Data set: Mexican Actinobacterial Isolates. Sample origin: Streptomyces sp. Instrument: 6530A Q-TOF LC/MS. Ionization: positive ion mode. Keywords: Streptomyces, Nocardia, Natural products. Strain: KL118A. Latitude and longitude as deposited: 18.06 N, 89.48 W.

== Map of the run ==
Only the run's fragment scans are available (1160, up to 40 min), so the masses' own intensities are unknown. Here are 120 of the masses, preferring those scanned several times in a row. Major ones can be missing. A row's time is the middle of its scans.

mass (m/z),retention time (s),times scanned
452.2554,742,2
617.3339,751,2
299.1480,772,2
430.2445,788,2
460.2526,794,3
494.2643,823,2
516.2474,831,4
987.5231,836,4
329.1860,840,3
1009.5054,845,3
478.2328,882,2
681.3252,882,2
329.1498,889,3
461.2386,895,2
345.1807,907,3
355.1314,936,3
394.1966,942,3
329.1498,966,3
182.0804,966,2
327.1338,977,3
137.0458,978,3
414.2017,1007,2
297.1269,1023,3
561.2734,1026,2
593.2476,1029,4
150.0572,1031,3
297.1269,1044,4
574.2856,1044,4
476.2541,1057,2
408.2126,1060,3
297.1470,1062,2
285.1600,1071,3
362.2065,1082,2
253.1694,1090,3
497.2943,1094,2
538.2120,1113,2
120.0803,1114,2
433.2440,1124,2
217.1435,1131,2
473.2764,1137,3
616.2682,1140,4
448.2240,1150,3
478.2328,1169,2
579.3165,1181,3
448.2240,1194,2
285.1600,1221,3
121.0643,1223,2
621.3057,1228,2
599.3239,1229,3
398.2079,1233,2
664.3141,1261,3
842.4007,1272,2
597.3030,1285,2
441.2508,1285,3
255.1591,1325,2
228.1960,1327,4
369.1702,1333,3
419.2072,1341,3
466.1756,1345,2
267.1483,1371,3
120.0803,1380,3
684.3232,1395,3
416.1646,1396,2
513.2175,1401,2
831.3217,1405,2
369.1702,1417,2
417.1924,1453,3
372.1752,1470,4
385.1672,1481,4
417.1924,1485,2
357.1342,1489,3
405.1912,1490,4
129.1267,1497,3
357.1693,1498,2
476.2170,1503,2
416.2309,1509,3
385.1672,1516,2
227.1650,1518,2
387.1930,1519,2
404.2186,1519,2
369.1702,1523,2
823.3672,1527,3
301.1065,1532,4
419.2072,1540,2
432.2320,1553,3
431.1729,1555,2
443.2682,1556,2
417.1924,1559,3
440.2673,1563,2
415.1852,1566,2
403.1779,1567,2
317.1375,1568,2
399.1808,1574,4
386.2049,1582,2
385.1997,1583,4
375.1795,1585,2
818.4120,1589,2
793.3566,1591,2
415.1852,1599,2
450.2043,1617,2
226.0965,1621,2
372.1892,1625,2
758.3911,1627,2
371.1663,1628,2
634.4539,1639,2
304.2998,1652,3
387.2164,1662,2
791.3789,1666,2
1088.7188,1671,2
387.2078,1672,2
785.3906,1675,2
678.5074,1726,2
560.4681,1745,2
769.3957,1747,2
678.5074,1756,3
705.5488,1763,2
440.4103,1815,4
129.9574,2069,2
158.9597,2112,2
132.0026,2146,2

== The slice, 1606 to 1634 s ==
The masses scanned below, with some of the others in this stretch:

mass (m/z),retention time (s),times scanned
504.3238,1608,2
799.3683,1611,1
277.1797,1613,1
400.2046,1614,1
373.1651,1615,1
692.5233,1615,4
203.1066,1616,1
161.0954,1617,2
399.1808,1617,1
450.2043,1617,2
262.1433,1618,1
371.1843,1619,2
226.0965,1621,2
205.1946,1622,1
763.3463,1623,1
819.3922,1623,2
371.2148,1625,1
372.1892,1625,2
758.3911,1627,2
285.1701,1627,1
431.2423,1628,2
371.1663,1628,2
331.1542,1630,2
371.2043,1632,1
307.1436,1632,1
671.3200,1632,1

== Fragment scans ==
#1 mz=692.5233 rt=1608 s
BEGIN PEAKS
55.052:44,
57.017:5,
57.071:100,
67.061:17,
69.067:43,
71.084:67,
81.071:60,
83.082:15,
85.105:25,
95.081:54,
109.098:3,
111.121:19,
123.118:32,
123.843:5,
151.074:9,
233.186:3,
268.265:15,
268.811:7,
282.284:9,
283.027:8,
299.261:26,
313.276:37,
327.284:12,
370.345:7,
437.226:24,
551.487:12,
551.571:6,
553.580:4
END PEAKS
Probably PE 32:0, C37H74NO8P, as [M+H]+. Confidence 0.77.
Fragment ions: 437.226 = C20H38O8P+; 370.345 = C26H44N+; 268.265 = C17H34NO+; 151.074 = C9H11O2+; 123.118 = C9H15+; 81.071 = C6H9+; 71.084 = C5H11+; 57.071 = C4H9+

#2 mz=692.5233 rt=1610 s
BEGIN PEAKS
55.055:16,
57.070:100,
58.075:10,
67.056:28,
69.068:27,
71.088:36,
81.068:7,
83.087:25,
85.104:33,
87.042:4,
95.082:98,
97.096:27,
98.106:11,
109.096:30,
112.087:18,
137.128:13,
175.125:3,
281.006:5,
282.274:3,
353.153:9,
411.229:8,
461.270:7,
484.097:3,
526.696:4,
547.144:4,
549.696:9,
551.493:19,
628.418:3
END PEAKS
Ion formula C37H75NO8P+; adduct and structure open. This scan alone may not settle the call. Some main peaks are unassigned, so the spectrum may be mixed.

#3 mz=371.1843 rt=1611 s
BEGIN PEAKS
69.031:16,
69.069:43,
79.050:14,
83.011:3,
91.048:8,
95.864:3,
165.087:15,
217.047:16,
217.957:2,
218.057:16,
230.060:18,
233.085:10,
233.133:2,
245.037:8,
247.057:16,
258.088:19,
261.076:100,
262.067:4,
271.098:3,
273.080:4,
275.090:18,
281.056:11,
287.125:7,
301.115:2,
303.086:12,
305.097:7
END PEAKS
Tentative composition C22H27O5+. Confidence 0.60.
Fragment ions: 287.125 = C17H19O4+ (C5H8O lost); 275.090 = C15H15O5+ (C7H12 lost); 261.076 = C14H13O5+ (C8H14 lost); 247.057 = C13H11O5+ (C9H16 lost); 217.047 = C12H9O4+ (C10H18O lost); 69.069 = C5H9+

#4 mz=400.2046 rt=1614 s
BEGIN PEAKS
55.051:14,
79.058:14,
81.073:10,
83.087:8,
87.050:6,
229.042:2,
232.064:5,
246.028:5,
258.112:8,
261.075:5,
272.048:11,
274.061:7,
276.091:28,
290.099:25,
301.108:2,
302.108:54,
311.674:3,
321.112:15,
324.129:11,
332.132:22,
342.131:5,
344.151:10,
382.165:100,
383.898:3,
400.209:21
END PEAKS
Small ions: 83.087 C6H11+. Formula candidates: C22H27FN3O3+, score 0.09. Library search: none.

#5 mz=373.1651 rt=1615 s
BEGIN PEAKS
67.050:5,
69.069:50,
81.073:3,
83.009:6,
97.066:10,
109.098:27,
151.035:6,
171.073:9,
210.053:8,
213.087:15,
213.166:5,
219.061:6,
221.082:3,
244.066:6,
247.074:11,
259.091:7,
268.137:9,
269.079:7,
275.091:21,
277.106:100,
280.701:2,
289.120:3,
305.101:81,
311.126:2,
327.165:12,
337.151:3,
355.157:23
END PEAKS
Tentative composition C21H25O6+. Confidence 0.60.
Fragment ions: 355.157 = C21H23O5+ (H2O lost); 305.101 = C16H17O6+ (C5H8 lost); 277.106 = C15H17O5+ (C6H8O lost); 275.091 = C15H15O5+ (C6H10O lost); 269.079 = C16H13O4+ (C5H12O2 lost); 97.066 = C6H9O+; 69.069 = C5H9+

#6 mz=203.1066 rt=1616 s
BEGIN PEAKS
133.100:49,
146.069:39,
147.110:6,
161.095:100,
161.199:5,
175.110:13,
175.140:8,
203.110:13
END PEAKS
Ion formula C13H15O2+; adduct and structure open. This scan alone may not settle the call. Confidence 0.94.
Fragment ions: 175.110 = C12H15O+ (CO lost); 161.095 = C11H13O+ (C2H2O lost); 133.100 = C10H13+ (C3H2O2 lost)

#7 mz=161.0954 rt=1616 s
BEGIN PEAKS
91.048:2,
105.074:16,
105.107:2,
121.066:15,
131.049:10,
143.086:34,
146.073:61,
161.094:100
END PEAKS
Tentative composition C11H13O+. Confidence 0.87.
Fragment ions: 143.086 = C11H11+ (H2O lost); 131.049 = C9H7O+ (C2H6 lost); 121.066 = C8H9O+ (C3H4 lost)

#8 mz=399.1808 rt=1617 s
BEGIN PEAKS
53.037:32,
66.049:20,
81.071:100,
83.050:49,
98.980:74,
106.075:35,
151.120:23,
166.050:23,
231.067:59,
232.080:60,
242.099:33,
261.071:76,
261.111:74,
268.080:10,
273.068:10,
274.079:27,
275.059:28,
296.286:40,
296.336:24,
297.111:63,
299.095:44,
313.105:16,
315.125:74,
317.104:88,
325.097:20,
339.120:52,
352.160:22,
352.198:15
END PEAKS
Tentative composition C23H27O6+. Confidence 0.58.
Fragment ions: 339.120 = C20H19O5+ (C3H8O lost); 317.104 = C17H17O6+ (C6H10 lost); 315.125 = C18H19O5+ (C5H8O lost); 313.105 = C18H17O5+ (C5H10O lost); 297.111 = C18H17O4+ (C5H10O2 lost); 261.111 = C15H17O4+ (C8H10O2 lost); 231.067 = C13H11O4+ (C10H16O2 lost); 83.050 = C5H7O+; 81.071 = C6H9+; 53.037 = C4H5+

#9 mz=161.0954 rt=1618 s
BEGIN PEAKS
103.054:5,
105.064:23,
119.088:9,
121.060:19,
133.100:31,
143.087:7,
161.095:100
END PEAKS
Tentative composition C11H13O+.

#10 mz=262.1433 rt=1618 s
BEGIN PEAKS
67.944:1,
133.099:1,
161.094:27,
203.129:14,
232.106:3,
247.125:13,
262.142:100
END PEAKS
Ion formula C15H20NO3+; adduct and structure open. Another ion of the same compound would help confirm this. Confidence 0.96.
Fragment ions: 262.142 = precursor; 161.094 = C11H13O+ (C4H7NO2 lost)

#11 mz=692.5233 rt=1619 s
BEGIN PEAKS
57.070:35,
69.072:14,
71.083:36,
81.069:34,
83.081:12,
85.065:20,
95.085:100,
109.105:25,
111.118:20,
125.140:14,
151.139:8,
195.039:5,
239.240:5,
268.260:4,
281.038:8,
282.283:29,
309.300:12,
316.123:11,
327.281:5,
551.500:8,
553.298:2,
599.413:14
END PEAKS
Likely formula C37H74NO8P ([M+H]+, ion C37H75NO8P+). Confidence 0.96. Class: Glycerophospholipids.
Fragment ions: 551.500 = C35H67O4+ (C2H8NO4P lost); 111.118 = C8H15+; 95.085 = C7H11+; 85.065 = C5H9O+; 81.069 = C6H9+; 69.072 = C5H9+; 57.070 = C4H9+

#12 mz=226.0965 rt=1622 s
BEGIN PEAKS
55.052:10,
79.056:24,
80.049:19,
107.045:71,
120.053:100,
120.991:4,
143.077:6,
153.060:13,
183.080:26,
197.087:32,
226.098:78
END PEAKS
Tentative composition C13H12N3O+. This scan alone may not settle the call. Some main peaks are unassigned, so the spectrum may be mixed.

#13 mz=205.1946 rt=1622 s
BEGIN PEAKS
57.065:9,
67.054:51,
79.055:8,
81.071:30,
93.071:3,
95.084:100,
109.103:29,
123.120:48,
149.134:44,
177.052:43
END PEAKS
Ion formula C15H25+; adduct and structure open. Confidence 1.00.
Fragment ions: 95.084 = C7H11+ (C8H14 lost); 81.071 = C6H9+ (C9H16 lost); 79.055 = C6H7+ (C9H18 lost); 67.054 = C5H7+ (C10H18 lost)

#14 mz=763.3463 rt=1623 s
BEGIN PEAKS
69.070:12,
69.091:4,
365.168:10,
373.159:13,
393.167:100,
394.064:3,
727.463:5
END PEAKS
[2M+Na]+ of C22H26O5; best candidate, uncertain: Furaquinocin C, COC1=C(C)C(=O)c2c(cc(O)c3c2OC(C)C3(C)CCC=C(C)C)C1=O. Confidence 0.67. Class: Naphthofurans. Another ion of the same compound would help confirm this.
Fragment ions: 365.168 = C21H26NaO4+; 69.070 = C5H9+

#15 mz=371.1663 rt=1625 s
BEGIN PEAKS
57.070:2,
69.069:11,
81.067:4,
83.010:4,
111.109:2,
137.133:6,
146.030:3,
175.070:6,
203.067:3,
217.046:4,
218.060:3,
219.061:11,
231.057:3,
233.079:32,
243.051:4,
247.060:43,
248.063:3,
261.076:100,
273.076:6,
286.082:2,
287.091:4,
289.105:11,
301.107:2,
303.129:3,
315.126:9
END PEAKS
Small ions: 137.133 C10H17+, 69.069 C5H9+. Formula: undetermined. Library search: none.

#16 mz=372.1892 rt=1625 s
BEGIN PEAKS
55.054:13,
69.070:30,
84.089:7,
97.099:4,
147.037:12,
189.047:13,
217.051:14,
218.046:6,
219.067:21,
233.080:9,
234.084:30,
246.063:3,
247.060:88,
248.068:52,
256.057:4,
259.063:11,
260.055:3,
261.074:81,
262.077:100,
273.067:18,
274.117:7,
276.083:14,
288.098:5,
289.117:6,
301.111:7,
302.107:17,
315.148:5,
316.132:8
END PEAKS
Ion formula C22H27O5+; adduct and structure open. Confidence 0.96. Class: Naphthofurans. The selected precursor is its M+1 isotope peak.

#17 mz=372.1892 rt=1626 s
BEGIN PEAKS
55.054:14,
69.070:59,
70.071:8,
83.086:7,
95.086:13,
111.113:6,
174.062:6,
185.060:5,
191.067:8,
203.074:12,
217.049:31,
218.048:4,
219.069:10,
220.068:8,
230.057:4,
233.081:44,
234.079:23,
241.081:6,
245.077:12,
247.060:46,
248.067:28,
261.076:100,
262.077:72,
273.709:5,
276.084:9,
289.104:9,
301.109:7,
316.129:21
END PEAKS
[M+H]+ of C22H26O5; best candidate, uncertain: Furaquinocin C, COC1=C(C)C(=O)c2c(cc(O)c3c2OC(C)C3(C)CCC=C(C)C)C1=O. Confidence 0.67. Class: Naphthofurans. The selected precursor is its M+1 isotope peak.

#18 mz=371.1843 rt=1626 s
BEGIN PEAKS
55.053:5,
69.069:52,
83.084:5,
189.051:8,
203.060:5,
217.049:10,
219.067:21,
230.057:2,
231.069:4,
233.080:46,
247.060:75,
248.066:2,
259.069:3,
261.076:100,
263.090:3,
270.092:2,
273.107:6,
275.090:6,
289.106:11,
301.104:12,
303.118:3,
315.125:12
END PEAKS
Appears at about the same time as scan 14, and the two masses fit one molecule, C22H26O5, as [2M+Na]+ there and [M+H]+ here. Neutral formula C22H26O5 ([M+H]+); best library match Furaquinocin C, SMILES COC1=C(C)C(=O)c2c(cc(O)c3c2OC(C)C3(C)CCC=C(C)C)C1=O. Regioisomers cannot be ruled out by MS2. Compound class: Organoheterocyclic compounds / Naphthofurans.
Fragment ions: 315.125 = C18H19O5+ (*CCC1(C)c2c(O)cc3c(c2OC1C)C(=O)C(C)=C(OC)C3=O); 301.104 = C17H17O5+ (*CC1(C)c2c(O)cc3c(c2OC1C)C(=O)C(C)=C(OC)C3=O); 289.106 = C16H17O5+ (*C1(C)c2c(O)cc3c(c2OC1C)C(=O)C(C)=C(OC)C3=O); 275.090 = C15H15O5+ (C7H12 lost); 261.076 = C14H13O5+ (C8H14 lost); 247.060 = C13H11O5+ (C9H16 lost); 233.080 = C13H13O4+ (C9H14O lost); 219.067 = C12H11O4+ (C10H16O lost); 217.049 = C12H9O4+ (C10H18O lost); 83.084 = C6H11+ (*CCC=C(C)C); 69.069 = C5H9+ (*CC=C(C)C); 55.053 = C4H7+ (*C=C(C)C)

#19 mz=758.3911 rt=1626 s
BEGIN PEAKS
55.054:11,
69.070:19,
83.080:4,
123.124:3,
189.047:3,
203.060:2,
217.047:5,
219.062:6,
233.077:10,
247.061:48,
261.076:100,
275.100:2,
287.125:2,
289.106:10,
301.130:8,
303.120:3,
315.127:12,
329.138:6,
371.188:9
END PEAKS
Elutes with scan 14, and together they fit one molecule, C22H26O5, as [2M+Na]+ there and [2M+NH4]+ here. [2M+NH4]+ of C22H26O5; best candidate, uncertain: Furaquinocin C, COC1=C(C)C(=O)c2c(cc(O)c3c2OC(C)C3(C)CCC=C(C)C)C1=O. Confidence 0.67. Class: Naphthofurans. Another ion of the same compound would help confirm this.
Fragment ions: 329.138 = C19H21O5+; 315.127 = C11H23O10+; 289.106 = C16H17O5+; 261.076 = C14H13O5+; 247.061 = C13H11O5+; 217.047 = C12H9O4+; 69.070 = C5H9+; 55.054 = C4H7+

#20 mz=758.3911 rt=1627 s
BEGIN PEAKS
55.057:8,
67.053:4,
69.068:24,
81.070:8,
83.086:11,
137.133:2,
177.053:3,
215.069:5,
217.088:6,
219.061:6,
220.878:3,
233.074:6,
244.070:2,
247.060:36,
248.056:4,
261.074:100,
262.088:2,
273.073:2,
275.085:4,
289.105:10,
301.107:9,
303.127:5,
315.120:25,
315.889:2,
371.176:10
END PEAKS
Appears at about the same time as scan 14, and together they fit one molecule, C22H26O5, as [2M+Na]+ there and [2M+NH4]+ here. [2M+NH4]+ of C22H26O5; best candidate, uncertain: Furaquinocin C, COC1=C(C)C(=O)c2c(cc(O)c3c2OC(C)C3(C)CCC=C(C)C)C1=O. Confidence 0.68. Class: Naphthofurans. Another ion of the same compound would help confirm this.
Fragment ions: 371.176 = C29H23+; 315.120 = C18H19O5+; 303.127 = C10H23O10+; 301.107 = C17H17O5+; 289.105 = C16H17O5+; 261.074 = C14H13O5+; 248.056 = C12H10NO5+; 247.060 = C13H11O5+; 215.069 = C13H11O3+; 83.086 = C6H11+; 81.070 = C6H9+; 69.068 = C5H9+; 67.053 = C5H7+

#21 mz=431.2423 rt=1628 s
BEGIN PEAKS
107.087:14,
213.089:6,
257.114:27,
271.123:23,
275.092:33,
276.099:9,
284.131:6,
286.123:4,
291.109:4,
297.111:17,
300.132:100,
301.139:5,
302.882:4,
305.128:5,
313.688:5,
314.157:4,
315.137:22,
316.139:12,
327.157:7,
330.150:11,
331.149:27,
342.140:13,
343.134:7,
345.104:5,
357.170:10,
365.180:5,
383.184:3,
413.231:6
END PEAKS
Small ions: 107.087 C8H11+. Formula: undetermined. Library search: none.

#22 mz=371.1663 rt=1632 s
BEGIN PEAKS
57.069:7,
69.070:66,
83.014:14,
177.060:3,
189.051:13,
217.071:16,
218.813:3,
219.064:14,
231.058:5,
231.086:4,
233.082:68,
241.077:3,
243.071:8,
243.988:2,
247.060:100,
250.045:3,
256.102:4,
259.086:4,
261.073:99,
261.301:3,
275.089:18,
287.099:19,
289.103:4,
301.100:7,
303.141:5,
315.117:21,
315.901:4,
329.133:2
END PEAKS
Small ions: 83.014 C4H3O2+, 69.070 C5H9+, 57.069 C4H9+. Formula: undetermined. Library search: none.

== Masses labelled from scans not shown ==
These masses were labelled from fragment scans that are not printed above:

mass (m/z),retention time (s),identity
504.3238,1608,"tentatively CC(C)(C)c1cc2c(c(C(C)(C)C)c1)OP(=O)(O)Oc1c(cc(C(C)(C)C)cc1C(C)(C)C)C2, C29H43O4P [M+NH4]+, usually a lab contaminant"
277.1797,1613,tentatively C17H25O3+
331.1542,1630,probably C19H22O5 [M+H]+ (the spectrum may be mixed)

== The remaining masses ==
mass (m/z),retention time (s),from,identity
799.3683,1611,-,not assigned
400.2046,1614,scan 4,not assigned
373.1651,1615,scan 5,tentatively C21H25O6+
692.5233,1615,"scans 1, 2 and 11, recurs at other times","likely PE 32:0, C37H74NO8P [M+H]+ (perhaps background, or a peak's tail)"
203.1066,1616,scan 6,probably C13H15O2+
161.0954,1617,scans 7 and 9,tentatively C11H13O+
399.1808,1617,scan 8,tentatively C23H27O6+
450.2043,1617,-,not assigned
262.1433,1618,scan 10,probably C15H20NO3+
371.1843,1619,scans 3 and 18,"putatively Furaquinocin C, C22H26O5 [M+H]+"
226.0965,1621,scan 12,tentatively C13H12N3O+ (the spectrum may be mixed)
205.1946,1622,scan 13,C15H25+
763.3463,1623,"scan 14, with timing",probably [2M+Na]+ of the molecule that gives 371.1843 (putatively Furaquinocin C)
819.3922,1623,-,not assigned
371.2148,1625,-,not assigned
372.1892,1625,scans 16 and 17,perhaps an isotope peak of C22H27O5+
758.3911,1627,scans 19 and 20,"tentatively Furaquinocin C, C22H26O5 [2M+NH4]+"
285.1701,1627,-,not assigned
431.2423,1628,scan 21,not assigned
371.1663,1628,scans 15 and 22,not assigned
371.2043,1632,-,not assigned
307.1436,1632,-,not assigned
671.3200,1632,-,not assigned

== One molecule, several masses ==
- At 1619 s, 2 masses probably come from one molecule, putatively Furaquinocin C (C22H26O5): 371.1843 [M+H]+ and 763.3463 [2M+Na]+.